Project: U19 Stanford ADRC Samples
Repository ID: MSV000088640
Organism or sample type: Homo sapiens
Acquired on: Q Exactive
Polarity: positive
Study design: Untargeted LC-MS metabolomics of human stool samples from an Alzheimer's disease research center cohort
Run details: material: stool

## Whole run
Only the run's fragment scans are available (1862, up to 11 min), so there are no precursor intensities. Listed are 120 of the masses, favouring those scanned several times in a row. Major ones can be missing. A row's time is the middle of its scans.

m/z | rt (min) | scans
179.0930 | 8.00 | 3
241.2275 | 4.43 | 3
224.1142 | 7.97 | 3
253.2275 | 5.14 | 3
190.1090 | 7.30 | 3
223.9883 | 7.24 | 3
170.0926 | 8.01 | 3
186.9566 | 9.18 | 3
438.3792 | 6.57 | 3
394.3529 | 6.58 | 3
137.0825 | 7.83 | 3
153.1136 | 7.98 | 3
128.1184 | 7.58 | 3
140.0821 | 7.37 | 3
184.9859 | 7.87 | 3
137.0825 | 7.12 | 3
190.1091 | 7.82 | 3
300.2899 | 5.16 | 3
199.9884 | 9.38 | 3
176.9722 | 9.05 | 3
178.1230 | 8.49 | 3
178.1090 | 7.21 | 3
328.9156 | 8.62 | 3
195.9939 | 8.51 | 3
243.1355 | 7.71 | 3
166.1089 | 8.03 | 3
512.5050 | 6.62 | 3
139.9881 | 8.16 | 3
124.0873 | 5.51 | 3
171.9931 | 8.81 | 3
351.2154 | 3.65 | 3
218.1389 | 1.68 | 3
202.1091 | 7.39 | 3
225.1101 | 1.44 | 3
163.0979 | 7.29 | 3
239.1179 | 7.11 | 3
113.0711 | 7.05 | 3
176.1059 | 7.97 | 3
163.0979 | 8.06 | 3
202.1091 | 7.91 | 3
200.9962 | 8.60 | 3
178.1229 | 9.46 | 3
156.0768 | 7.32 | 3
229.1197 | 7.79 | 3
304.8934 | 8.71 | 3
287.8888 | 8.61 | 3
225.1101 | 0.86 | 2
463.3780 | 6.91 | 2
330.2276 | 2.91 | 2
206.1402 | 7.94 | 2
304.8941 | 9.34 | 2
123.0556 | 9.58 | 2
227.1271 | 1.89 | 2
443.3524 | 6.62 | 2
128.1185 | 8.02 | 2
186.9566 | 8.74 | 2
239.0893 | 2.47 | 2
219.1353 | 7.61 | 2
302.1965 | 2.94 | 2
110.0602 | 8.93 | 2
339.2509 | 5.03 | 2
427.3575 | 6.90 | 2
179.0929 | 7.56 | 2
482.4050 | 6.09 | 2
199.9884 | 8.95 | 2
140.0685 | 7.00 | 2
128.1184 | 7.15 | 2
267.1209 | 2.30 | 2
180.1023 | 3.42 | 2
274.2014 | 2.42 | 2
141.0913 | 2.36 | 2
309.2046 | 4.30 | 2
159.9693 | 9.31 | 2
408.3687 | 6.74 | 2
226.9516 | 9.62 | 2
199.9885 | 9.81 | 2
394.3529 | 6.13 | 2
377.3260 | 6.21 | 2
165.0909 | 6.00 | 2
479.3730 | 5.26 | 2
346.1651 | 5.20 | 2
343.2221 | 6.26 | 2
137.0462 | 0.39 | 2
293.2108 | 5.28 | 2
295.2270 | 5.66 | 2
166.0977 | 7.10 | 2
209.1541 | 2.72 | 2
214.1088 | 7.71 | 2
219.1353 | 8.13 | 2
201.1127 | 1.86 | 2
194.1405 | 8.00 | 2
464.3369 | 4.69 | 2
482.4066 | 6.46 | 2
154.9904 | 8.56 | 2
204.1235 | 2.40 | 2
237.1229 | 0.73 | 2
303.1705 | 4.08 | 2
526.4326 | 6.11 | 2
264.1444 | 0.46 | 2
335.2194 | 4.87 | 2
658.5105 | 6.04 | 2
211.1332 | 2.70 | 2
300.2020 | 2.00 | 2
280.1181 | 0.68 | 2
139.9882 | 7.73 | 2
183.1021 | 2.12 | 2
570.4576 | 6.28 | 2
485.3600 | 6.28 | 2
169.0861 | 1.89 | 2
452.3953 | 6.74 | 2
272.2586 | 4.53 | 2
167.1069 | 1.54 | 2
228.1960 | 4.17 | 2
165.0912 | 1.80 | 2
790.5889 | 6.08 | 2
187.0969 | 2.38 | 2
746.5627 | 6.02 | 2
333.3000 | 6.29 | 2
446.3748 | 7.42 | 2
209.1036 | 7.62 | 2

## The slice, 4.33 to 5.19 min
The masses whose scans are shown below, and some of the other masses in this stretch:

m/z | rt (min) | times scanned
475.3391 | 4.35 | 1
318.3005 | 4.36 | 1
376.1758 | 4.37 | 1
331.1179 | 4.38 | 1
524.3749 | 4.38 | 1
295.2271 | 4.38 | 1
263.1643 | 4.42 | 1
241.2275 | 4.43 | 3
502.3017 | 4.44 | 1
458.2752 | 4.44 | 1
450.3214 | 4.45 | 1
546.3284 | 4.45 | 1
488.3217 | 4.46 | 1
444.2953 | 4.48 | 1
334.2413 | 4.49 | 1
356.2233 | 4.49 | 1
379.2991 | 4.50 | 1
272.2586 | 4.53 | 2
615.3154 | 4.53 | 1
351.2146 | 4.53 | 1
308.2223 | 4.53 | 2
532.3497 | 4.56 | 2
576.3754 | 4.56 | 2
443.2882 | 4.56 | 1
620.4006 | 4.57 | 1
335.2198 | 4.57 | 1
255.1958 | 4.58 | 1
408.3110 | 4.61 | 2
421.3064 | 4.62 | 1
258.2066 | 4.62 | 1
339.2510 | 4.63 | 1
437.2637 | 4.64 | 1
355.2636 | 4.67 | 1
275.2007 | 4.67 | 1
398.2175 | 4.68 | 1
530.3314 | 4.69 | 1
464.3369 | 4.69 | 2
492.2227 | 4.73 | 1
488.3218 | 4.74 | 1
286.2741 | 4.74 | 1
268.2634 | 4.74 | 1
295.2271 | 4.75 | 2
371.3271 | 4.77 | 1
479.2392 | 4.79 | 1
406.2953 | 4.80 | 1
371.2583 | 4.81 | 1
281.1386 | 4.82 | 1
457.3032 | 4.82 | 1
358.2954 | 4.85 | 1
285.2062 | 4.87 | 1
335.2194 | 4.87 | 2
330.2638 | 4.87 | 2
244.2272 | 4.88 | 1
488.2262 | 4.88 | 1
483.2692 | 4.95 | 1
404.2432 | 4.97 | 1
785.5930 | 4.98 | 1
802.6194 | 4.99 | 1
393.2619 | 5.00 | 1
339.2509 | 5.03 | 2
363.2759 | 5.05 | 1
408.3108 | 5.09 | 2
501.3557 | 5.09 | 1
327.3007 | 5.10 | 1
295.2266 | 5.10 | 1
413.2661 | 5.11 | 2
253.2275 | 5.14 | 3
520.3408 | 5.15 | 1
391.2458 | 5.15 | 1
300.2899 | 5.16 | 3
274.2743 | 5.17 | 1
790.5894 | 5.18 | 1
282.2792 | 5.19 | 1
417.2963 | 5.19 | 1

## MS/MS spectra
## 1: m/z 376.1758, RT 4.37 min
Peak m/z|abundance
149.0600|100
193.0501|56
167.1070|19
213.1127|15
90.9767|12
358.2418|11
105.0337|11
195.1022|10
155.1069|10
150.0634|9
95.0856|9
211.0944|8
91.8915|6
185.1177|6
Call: Ion formula C20H26NO6+; adduct and structure open. Estimated probability 0.92.
Assigned peaks: 213.1127 C11H17O4+ | 195.1022 C11H15O3+ | 193.0501 C10H9O4+ | 185.1177 C10H17O3+ | 167.1070 C10H15O2+ | 155.1069 C9H15O2+ | 149.0600 C9H9O2+ | 105.0337 C7H5O+ | 95.0856 C7H11+

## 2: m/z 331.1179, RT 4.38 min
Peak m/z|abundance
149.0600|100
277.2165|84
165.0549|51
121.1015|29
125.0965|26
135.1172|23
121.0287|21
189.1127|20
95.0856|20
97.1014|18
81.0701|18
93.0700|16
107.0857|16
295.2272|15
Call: Likely formula C18H18O6 ([M+H]+, ion C18H19O6+). Estimated probability 0.91.
Assigned peaks: 165.0549 C9H9O3+ | 149.0600 C9H9O2+ | 135.1172 C10H15+ | 125.0965 C8H13O+ | 121.1015 C9H13+ | 121.0287 C7H5O2+ | 107.0857 C8H11+ | 97.1014 C7H13+ | 95.0856 C7H11+ | 93.0700 C7H9+ | 81.0701 C6H9+
Chance of each structure for C18H18O6 [M+H]+: O=C(OCCOCCOC(=O)c1ccc(O)cc1)c1ccccc1 (in silico) (0.15) | O=C(OCCOCCOC(=O)c1ccccc1O)c1ccccc1 (in silico) (0.03) | something else (0.82)

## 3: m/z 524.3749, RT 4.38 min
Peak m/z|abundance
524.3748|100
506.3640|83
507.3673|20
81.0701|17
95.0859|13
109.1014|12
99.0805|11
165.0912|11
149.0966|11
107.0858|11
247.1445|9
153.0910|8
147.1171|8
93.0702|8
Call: Tentative composition C33H50NO4+. Estimated probability 0.59.
Assigned peaks: 524.3748 C33H50NO4+ precursor | 506.3640 C33H48NO3+ (H2O lost) | 165.0912 C10H13O2+ | 153.0910 C9H13O2+ | 149.0966 C10H13O+ | 147.1171 C11H15+ | 109.1014 C8H13+ | 107.0858 C8H11+ | 99.0805 C6H11O+ | 95.0859 C7H11+ | 93.0702 C7H9+ | 81.0701 C6H9+

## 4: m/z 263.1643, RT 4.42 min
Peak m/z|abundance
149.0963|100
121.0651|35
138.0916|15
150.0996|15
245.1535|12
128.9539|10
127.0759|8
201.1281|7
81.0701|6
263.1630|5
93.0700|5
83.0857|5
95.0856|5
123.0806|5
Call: Ion formula C16H23O3+; adduct and structure open. Estimated probability 1.00.
Assigned peaks: 263.1630 C16H23O3+ precursor | 245.1535 C16H21O2+ (H2O lost) | 201.1281 C14H17O+ (C2H6O2 lost) | 149.0963 C10H13O+ | 127.0759 C7H11O2+ | 123.0806 C8H11O+ | 121.0651 C8H9O+ | 95.0856 C7H11+ | 93.0700 C7H9+ | 83.0857 C6H11+ | 81.0701 C6H9+

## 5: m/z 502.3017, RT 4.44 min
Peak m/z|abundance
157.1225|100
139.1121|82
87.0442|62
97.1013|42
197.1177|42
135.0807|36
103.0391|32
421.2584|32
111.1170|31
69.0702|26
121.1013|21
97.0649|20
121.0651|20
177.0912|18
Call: Likely formula C25H40O9 ([M+NH4]+, ion C25H44NO9+). Estimated probability 0.93.
Assigned peaks: 421.2584 C24H37O6+ | 197.1177 C11H17O3+ | 177.0912 C11H13O2+ | 157.1225 C9H17O2+ | 139.1121 C9H15O+ | 135.0807 C9H11O+ | 121.1013 C9H13+ | 121.0651 C8H9O+ | 111.1170 C8H15+ | 103.0391 C4H7O3+ | 97.1013 C7H13+ | 97.0649 C6H9O+ | 87.0442 C4H7O2+ | 69.0702 C5H9+

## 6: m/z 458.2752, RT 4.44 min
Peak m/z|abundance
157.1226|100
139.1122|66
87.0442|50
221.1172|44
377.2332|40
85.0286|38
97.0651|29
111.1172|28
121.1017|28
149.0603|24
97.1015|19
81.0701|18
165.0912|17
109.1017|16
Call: Ion formula C23H40NO8+; adduct and structure open. Estimated probability 0.91.
Assigned peaks: 377.2332 C22H33O5+ | 221.1172 C13H17O3+ | 165.0912 C10H13O2+ | 157.1226 C9H17O2+ | 149.0603 C9H9O2+ | 139.1122 C9H15O+ | 121.1017 C9H13+ | 111.1172 C8H15+ | 109.1017 C8H13+ | 97.1015 C7H13+ | 97.0651 C6H9O+ | 87.0442 C4H7O2+ | 85.0286 C4H5O2+ | 81.0701 C6H9+

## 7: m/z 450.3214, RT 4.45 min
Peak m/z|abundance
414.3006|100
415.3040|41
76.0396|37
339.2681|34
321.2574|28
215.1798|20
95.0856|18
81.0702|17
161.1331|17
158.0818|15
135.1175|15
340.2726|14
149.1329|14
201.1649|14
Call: [M+H]+ of C26H43NO5: Glycoursodeoxycholic acid, CC(CCC(=O)NCC(=O)O)C1CCC2C3C(O)CC4CC(O)CCC4(C)C3CCC12C, or an isomer much like it. Estimated probability 0.97. Likely class: Steroids and steroid derivatives.
Assigned peaks: 414.3006 C26H40NO3+ (2 H2O lost) | 339.2681 C24H35O+ | 321.2574 C24H33+ | 215.1798 C16H23+ | 201.1649 C15H21+ | 161.1331 C12H17+ | 158.0818 C7H12NO3+ | 149.1329 C11H17+ | 135.1175 C10H15+ | 95.0856 C7H11+ | 81.0702 C6H9+ | 76.0396 C2H6NO2+
Chance of each structure for C26H43NO5 [M+H]+: Glycoursodeoxycholic acid, CC(CCC(=O)NCC(=O)O)C1CCC2C3C(O)CC4CC(O)CCC4(C)C3CCC12C (0.39) | glycodeoxycholic acid, CC(CCC(=O)NCC(=O)O)C1CCC2C3CCC4CC(O)CCC4(C)C3CC(O)C12C (0.06) | Glycohyodeoxycholic acid, CC(CCC(=O)NCC(=O)O)C1CCC2C3CC(O)C4CC(O)CCC4(C)C3CCC12C (0.05) | something else (0.50)

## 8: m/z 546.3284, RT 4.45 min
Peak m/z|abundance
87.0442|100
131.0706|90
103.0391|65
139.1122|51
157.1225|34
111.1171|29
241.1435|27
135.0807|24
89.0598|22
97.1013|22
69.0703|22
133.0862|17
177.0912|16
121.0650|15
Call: Likely formula C27H44O10 ([M+NH4]+, ion C27H48NO10+). Estimated probability 0.96.
Assigned peaks: 241.1435 C13H21O4+ | 177.0912 C11H13O2+ | 157.1225 C9H17O2+ | 139.1122 C9H15O+ | 135.0807 C9H11O+ | 133.0862 C6H13O3+ | 131.0706 C6H11O3+ | 121.0650 C8H9O+ | 111.1171 C8H15+ | 103.0391 C4H7O3+ | 97.1013 C7H13+ | 89.0598 C4H9O2+ | 87.0442 C4H7O2+ | 69.0703 C5H9+

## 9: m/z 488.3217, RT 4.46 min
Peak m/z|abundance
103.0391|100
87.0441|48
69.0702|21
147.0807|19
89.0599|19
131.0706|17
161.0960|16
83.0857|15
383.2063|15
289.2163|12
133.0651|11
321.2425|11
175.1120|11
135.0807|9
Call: Likely formula C25H42O8 ([M+NH4]+, ion C25H46NO8+). Estimated probability 0.74.
Assigned peaks: 321.2425 C20H33O3+ | 175.1120 C12H15O+ | 161.0960 C11H13O+ | 147.0807 C10H11O+ | 135.0807 C9H11O+ | 133.0651 C9H9O+ | 131.0706 C6H11O3+ | 103.0391 C4H7O3+ | 89.0599 C4H9O2+ | 87.0441 C4H7O2+ | 83.0857 C6H11+ | 69.0702 C5H9+

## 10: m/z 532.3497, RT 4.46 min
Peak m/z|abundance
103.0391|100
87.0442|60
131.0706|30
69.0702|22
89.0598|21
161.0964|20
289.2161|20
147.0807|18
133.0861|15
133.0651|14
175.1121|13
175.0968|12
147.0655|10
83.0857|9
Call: Likely formula C27H46O9 ([M+NH4]+, ion C27H50NO9+). Estimated probability 0.92. Likely class: Benzene and substituted derivatives.
Assigned peaks: 289.2161 C19H29O2+ | 175.1121 C12H15O+ | 175.0968 C8H15O4+ | 161.0964 C11H13O+ | 147.0807 C10H11O+ | 147.0655 C6H11O4+ | 133.0861 C6H13O3+ | 133.0651 C9H9O+ | 131.0706 C6H11O3+ | 103.0391 C4H7O3+ | 89.0598 C4H9O2+ | 87.0442 C4H7O2+ | 83.0857 C6H11+ | 69.0702 C5H9+

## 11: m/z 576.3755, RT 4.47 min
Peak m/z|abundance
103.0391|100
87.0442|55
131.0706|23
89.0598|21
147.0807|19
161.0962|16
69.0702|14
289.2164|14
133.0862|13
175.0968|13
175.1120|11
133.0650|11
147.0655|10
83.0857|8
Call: Likely formula C29H50O10 ([M+NH4]+, ion C29H54NO10+). Estimated probability 0.93.
Assigned peaks: 289.2164 C19H29O2+ | 175.1120 C12H15O+ | 175.0968 C8H15O4+ | 161.0962 C11H13O+ | 147.0807 C10H11O+ | 147.0655 C6H11O4+ | 133.0862 C6H13O3+ | 133.0650 C9H9O+ | 131.0706 C6H11O3+ | 103.0391 C4H7O3+ | 89.0598 C4H9O2+ | 87.0442 C4H7O2+ | 83.0857 C6H11+ | 69.0702 C5H9+

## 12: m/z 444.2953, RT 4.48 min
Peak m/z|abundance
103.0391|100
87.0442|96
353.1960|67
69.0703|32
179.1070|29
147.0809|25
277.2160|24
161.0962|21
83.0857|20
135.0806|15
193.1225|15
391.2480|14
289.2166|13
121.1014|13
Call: Tentative composition C23H42NO7+. The call may need more than this one scan. Estimated probability 0.69.
Assigned peaks: 391.2480 C23H35O5+ (2 H2O + NH3 lost) | 277.2160 C18H29O2+ | 193.1225 C12H17O2+ | 179.1070 C11H15O2+ | 161.0962 C11H13O+ | 147.0809 C10H11O+ | 135.0806 C9H11O+ | 121.1014 C9H13+ | 103.0391 C4H7O3+ | 87.0442 C4H7O2+ | 83.0857 C6H11+ | 69.0703 C5H9+

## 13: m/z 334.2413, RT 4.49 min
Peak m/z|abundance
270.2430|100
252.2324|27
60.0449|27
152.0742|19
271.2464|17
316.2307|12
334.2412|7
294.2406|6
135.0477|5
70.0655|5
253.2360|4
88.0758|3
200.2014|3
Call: Likely formula C17H35NO3S ([M+H]+, ion C17H36NO3S+). Estimated probability 0.95.
Assigned peaks: 334.2412 C17H36NO3S+ precursor | 316.2307 C17H34NO2S+ (H2O lost) | 270.2430 C16H32NO2+ (CH4OS lost) | 252.2324 C16H30NO+ | 152.0742 C5H14NO2S+ | 135.0477 C5H11O2S+ | 70.0655 C4H8N+ | 60.0449 C2H6NO+
Chance of each structure for C17H35NO3S [M+H]+: CCCCCCCCCCCC(=O)NC(CO)CCS(C)=O (in silico) (0.19) | something else (0.81)

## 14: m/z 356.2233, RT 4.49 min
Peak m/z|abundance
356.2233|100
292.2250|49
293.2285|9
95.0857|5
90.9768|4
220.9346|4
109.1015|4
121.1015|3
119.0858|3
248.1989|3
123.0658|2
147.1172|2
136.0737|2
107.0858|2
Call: Appears at about the same time as scan 13, and the two masses fit one molecule, C17H35NO3S, as [M+H]+ there and [M+Na]+ here. The ion is then C17H35NNaO3S+.
Assigned peaks: 356.2233 C17H35NNaO3S+ precursor | 292.2250 C16H31NNaO2+ (CH4OS lost) | 248.1989 C14H27NNaO+ | 147.1172 C11H15+ | 136.0737 C6H11NNaO+ | 121.1015 C9H13+ | 119.0858 C9H11+ | 109.1015 C8H13+ | 107.0858 C8H11+ | 95.0857 C7H11+

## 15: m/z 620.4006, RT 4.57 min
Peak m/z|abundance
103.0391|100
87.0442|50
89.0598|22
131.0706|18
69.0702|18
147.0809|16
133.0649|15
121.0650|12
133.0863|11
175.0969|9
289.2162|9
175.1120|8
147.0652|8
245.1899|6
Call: Likely formula C31H54O11 ([M+NH4]+, ion C31H58NO11+). Estimated probability 0.91.
Assigned peaks: 289.2162 C19H29O2+ | 245.1899 C17H25O+ | 175.1120 C12H15O+ | 175.0969 C8H15O4+ | 147.0809 C10H11O+ | 147.0652 C6H11O4+ | 133.0863 C6H13O3+ | 133.0649 C9H9O+ | 131.0706 C6H11O3+ | 121.0650 C8H9O+ | 103.0391 C4H7O3+ | 89.0598 C4H9O2+ | 87.0442 C4H7O2+ | 69.0702 C5H9+

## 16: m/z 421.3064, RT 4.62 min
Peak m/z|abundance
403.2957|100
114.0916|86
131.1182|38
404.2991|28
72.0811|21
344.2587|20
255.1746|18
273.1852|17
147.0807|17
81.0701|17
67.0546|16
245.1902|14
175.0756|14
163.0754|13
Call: Likely formula C24H40N2O4 ([M+H]+, ion C24H41N2O4+). Estimated probability 0.82.
Assigned peaks: 403.2957 C24H39N2O3+ (H2O lost) | 344.2587 C22H34NO2+ (C2H7NO2 lost) | 273.1852 C18H25O2+ | 245.1902 C17H25O+ | 175.0756 C11H11O2+ | 163.0754 C10H11O2+ | 147.0807 C10H11O+ | 131.1182 C6H15N2O+ | 114.0916 C6H12NO+ | 81.0701 C6H9+ | 72.0811 C4H10N+ | 67.0546 C5H7+

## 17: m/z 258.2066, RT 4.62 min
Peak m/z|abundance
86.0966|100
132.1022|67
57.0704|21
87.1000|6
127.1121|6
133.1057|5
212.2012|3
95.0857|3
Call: Neutral formula C14H27NO3 ([M+H]+); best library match Leu-C8:0, SMILES CCCCCCCC(=O)NC(CC(C)C)C(=O)O. A positional isomer or stereoisomer could give the same spectrum.
Assigned peaks: 212.2012 C13H26NO+ (CH2O2 lost) | 132.1022 C6H14NO2+ | 127.1121 C8H15O+ | 86.0966 C5H12N+ | 57.0704 C4H9+

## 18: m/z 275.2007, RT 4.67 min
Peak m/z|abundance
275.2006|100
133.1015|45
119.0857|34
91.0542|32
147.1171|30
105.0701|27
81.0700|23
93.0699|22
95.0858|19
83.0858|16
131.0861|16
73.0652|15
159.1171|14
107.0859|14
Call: The ion is best explained as C18H27O2+.
Assigned peaks: 275.2006 C18H27O2+ precursor | 159.1171 C12H15+ | 147.1171 C11H15+ | 133.1015 C10H13+ | 131.0861 C10H11+ | 119.0857 C9H11+ | 107.0859 C8H11+ | 105.0701 C8H9+ | 95.0858 C7H11+ | 93.0699 C7H9+ | 91.0542 C7H7+ | 83.0858 C6H11+ | 81.0700 C6H9+ | 73.0652 C4H9O+

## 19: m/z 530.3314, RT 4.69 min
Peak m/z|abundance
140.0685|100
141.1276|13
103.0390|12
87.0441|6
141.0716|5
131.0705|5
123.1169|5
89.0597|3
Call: Fragments with one fitting formula: 141.1276 C9H17O+, 103.0390 C4H7O3+, 87.0441 C4H7O2+.

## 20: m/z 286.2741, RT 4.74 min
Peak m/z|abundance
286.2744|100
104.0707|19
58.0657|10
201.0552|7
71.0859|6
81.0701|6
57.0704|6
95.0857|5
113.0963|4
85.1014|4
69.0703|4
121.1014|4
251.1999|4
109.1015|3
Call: Ion formula C17H36NO2+; adduct and structure open. Estimated probability 0.98.
Assigned peaks: 286.2744 C17H36NO2+ precursor | 121.1014 C9H13+ | 113.0963 C7H13O+ | 109.1015 C8H13+ | 95.0857 C7H11+ | 85.1014 C6H13+ | 81.0701 C6H9+ | 71.0859 C5H11+ | 69.0703 C5H9+ | 57.0704 C4H9+

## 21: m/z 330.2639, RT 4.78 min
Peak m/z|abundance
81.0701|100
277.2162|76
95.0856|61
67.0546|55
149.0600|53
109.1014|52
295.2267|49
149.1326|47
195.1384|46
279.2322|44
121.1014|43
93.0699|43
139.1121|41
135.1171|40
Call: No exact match. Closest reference: Protolichesterinic acid, C=C1C(=O)OC(CCCCCCCCCCCCC)C1C(=O)O ([M+NH4]+ 342.2639), shifted by -12.0000 (-C). So [M+NH4]+ of C18H32O4. The formula is firmer than the structure.
Assigned peaks: 295.2267 C18H31O3+ (H2O + NH3 lost) | 277.2162 C18H29O2+ (2 H2O + NH3 lost) | 149.1326 C11H17+ | 149.0600 C9H9O2+ | 135.1171 C10H15+ | 121.1014 C9H13+ | 109.1014 C8H13+ | 95.0856 C7H11+ | 93.0699 C7H9+ | 81.0701 C6H9+ | 67.0546 C5H7+

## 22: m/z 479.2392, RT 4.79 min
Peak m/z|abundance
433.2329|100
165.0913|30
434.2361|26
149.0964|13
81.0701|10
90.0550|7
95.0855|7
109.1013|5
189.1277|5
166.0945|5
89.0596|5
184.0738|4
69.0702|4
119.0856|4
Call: Best formula C24H34N2O8 as [M+H]+; not identified further.
Assigned peaks: 433.2329 C23H33N2O6+ (CH2O2 lost) | 189.1277 C13H17O+ | 165.0913 C10H13O2+ | 149.0964 C10H13O+ | 119.0856 C9H11+ | 109.1013 C8H13+ | 95.0855 C7H11+ | 90.0550 C3H8NO2+ | 89.0596 C4H9O2+ | 81.0701 C6H9+ | 69.0702 C5H9+

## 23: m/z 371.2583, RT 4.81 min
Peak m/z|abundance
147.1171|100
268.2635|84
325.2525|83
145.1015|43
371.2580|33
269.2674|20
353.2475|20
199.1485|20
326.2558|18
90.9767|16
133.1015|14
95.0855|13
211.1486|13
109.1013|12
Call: Ion formula C24H35O3+; adduct and structure open. Estimated probability 1.00.
Assigned peaks: 371.2580 C24H35O3+ precursor | 353.2475 C24H33O2+ (H2O lost) | 325.2525 C23H33O+ (CH2O2 lost) | 211.1486 C16H19+ | 199.1485 C15H19+ | 147.1171 C11H15+ | 145.1015 C11H13+ | 133.1015 C10H13+ | 109.1013 C8H13+ | 95.0855 C7H11+

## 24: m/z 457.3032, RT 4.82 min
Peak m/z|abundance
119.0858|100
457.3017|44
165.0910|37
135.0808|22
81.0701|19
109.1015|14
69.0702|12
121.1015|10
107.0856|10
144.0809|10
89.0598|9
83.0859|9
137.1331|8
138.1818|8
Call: Fragments with one fitting formula: 144.0809 C10H10N+, 137.1331 C10H17+, 135.0808 C9H11O+, 121.1015 C9H13+, 119.0858 C9H11+, 109.1015 C8H13+, 107.0856 C8H11+, 89.0598 C4H9O2+, 83.0859 C6H11+, 81.0701 C6H9+, 69.0702 C5H9+.

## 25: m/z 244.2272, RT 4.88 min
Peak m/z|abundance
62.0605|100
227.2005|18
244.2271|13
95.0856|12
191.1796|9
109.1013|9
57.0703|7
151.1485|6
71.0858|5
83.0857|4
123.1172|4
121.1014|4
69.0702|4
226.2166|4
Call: Lipid: NAE 12:0 (C14H29NO2, [M+H]+).
Assigned peaks: 244.2271 C14H30NO2+ precursor | 227.2005 C14H27O2+ (NH3 lost) | 191.1796 C14H23+ (2 H2O + NH3 lost) | 151.1485 C11H19+ | 123.1172 C9H15+ | 121.1014 C9H13+ | 109.1013 C8H13+ | 95.0856 C7H11+ | 83.0857 C6H11+ | 71.0858 C5H11+ | 69.0702 C5H9+ | 62.0605 C2H8NO+ | 57.0703 C4H9+

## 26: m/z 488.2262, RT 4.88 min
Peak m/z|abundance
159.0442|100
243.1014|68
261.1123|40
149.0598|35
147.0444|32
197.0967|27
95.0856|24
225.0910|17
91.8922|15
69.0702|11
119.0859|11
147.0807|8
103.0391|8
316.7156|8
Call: Fragments with one fitting formula: 119.0859 C9H11+, 103.0391 C4H7O3+, 95.0856 C7H11+, 69.0702 C5H9+. Tentative formulas, best first: C24H35NNaO8+ 0.19.

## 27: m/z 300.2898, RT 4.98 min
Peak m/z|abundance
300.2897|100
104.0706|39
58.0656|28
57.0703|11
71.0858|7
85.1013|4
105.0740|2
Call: Ion formula C18H38NO2+; adduct and structure open. Estimated probability 1.00.
Assigned peaks: 300.2897 C18H38NO2+ precursor | 104.0706 C4H10NO2+ | 85.1013 C6H13+ | 71.0858 C5H11+ | 58.0656 C3H8N+ | 57.0703 C4H9+

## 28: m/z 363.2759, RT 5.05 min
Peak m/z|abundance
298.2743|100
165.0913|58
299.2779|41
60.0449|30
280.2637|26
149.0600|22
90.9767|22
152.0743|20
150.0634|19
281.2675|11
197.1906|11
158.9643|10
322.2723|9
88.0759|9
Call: Fragments with one fitting formula: 88.0759 C4H10NO+, 60.0449 C2H6NO+.

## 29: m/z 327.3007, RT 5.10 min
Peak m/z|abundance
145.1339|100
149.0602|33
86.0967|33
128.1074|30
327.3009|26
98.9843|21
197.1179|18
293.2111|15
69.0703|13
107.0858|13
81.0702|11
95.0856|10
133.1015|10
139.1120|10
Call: Likely formula C19H38N2O2 ([M+H]+, ion C19H39N2O2+). Estimated probability 0.92. Likely class: Carboximidic acids and derivatives.
Assigned peaks: 327.3009 C19H39N2O2+ precursor | 145.1339 C7H17N2O+ | 139.1120 C9H15O+ | 133.1015 C10H13+ | 128.1074 C7H14NO+ | 107.0858 C8H11+ | 95.0856 C7H11+ | 86.0967 C5H12N+ | 81.0702 C6H9+ | 69.0703 C5H9+
Chance of each structure for C19H38N2O2 [M+H]+: CCCCCCCCCCCC(=O)NCCCCCNC(C)=O (in silico) (0.20) | something else (0.80)

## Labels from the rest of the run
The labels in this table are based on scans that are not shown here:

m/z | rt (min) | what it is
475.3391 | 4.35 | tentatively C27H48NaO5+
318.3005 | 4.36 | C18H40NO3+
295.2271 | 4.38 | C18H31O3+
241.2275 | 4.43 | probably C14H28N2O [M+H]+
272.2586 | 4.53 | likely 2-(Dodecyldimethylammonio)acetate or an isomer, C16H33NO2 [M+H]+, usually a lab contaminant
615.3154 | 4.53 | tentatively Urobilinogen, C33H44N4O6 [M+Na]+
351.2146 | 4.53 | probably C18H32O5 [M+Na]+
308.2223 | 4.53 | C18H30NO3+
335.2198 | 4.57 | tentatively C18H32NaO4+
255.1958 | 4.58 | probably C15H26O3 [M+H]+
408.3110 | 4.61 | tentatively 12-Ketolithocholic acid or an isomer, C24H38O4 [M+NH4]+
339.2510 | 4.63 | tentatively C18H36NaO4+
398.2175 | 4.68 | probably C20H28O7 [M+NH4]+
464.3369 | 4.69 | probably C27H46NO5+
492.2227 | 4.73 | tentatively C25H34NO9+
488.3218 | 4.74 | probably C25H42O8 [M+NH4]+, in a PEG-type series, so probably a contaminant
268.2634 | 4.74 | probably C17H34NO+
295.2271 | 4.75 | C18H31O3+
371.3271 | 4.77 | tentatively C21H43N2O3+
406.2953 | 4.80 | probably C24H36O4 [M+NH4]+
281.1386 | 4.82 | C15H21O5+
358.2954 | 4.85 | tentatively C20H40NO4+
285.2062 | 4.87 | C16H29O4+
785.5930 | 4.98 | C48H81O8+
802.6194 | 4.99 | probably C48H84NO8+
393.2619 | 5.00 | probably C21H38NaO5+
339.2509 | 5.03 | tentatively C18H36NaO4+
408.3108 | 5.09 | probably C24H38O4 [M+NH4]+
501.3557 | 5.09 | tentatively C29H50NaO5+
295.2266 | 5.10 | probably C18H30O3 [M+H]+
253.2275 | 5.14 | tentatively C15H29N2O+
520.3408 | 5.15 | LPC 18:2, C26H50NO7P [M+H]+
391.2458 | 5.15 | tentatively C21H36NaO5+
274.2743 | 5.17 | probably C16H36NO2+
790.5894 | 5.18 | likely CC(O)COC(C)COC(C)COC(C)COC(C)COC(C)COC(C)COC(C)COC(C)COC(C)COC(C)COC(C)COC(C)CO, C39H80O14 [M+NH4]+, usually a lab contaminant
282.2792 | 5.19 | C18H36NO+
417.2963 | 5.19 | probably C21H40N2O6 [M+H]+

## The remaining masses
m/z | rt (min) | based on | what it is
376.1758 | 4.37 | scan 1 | C20H26NO6+
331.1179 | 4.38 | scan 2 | probably C18H18O6 [M+H]+
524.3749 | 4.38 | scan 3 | tentatively C33H50NO4+
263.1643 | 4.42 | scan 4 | C16H23O3+
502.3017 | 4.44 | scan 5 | probably C25H40O9 [M+NH4]+
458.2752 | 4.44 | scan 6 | C23H40NO8+
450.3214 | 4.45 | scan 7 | Glycoursodeoxycholic acid or an isomer, C26H43NO5 [M+H]+
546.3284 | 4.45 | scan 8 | probably C27H44O10 [M+NH4]+
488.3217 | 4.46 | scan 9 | probably C25H42O8 [M+NH4]+, in a PEG-type series, so probably a contaminant
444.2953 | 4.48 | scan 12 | tentatively C23H42NO7+, in a PEG-type series, so probably a contaminant
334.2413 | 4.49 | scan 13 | probably C17H35NO3S [M+H]+
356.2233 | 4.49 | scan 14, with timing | probably [M+Na]+ of the molecule that gives 334.2413 (C17H35NO3S)
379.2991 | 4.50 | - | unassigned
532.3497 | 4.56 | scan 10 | probably C27H46O9 [M+NH4]+, in a PEG-type series, so probably a contaminant
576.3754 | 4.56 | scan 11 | probably C29H50O10 [M+NH4]+, in a PEG-type series, so probably a contaminant
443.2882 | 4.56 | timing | probably [M+Na]+ of the molecule that gives 421.3064 (C24H40N2O4)
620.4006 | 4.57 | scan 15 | probably C31H54O11 [M+NH4]+, in a PEG-type series, so probably a contaminant
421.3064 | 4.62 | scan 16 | probably C24H40N2O4 [M+H]+
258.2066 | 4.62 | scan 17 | putatively Leu-C8:0 or an isomer, C14H27NO3 [M+H]+
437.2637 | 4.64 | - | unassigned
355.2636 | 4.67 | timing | probably [M+H-2H2O]+ of the molecule that gives 408.3110 (tentatively 12-Ketolithocholic acid or an isomer)
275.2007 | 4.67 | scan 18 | C18H27O2+
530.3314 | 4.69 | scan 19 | unassigned
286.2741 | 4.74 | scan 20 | C17H36NO2+
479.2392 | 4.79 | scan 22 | probably C24H34N2O8 [M+H]+
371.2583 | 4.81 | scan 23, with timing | probably [M+H-H2O]+ of the molecule that gives 406.2953 (C24H36O4)
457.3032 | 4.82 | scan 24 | unassigned
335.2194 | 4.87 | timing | probably [M+Na]+ of the molecule that gives 330.2638 (C18H32O4)
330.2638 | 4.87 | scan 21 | probably C18H32O4 [M+NH4]+
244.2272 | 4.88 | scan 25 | NAE 12:0, C14H29NO2 [M+H]+
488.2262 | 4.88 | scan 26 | unassigned
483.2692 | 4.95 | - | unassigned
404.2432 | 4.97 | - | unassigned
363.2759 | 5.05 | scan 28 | unassigned
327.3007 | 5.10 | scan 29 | probably C19H38N2O2 [M+H]+
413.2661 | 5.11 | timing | probably [M+Na]+ of the molecule that gives 408.3108 (C24H38O4)
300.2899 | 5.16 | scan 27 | C18H38NO2+

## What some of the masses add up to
- At 4.49 min, 2 masses probably come from one molecule, C17H35NO3S: 334.2413 [M+H]+ and 356.2233 [M+Na]+.
- At 4.61 min, 2 masses probably come from one molecule, tentatively 12-Ketolithocholic acid or an isomer (C24H38O4): 408.3110 [M+NH4]+ and 355.2636 [M+H-2H2O]+.
- At 4.62 min, 2 masses probably come from one molecule, C24H40N2O4: 421.3064 [M+H]+ and 443.2882 [M+Na]+.
- At 4.80 min, 2 masses probably come from one molecule, C24H36O4: 406.2953 [M+NH4]+ and 371.2583 [M+H-H2O]+.
- At 4.87 min, 2 masses probably come from one molecule, C18H32O4: 330.2638 [M+NH4]+ and 335.2194 [M+Na]+.
- At 5.09 min, 2 masses probably come from one molecule, C24H38O4: 408.3108 [M+NH4]+ and 413.2661 [M+Na]+.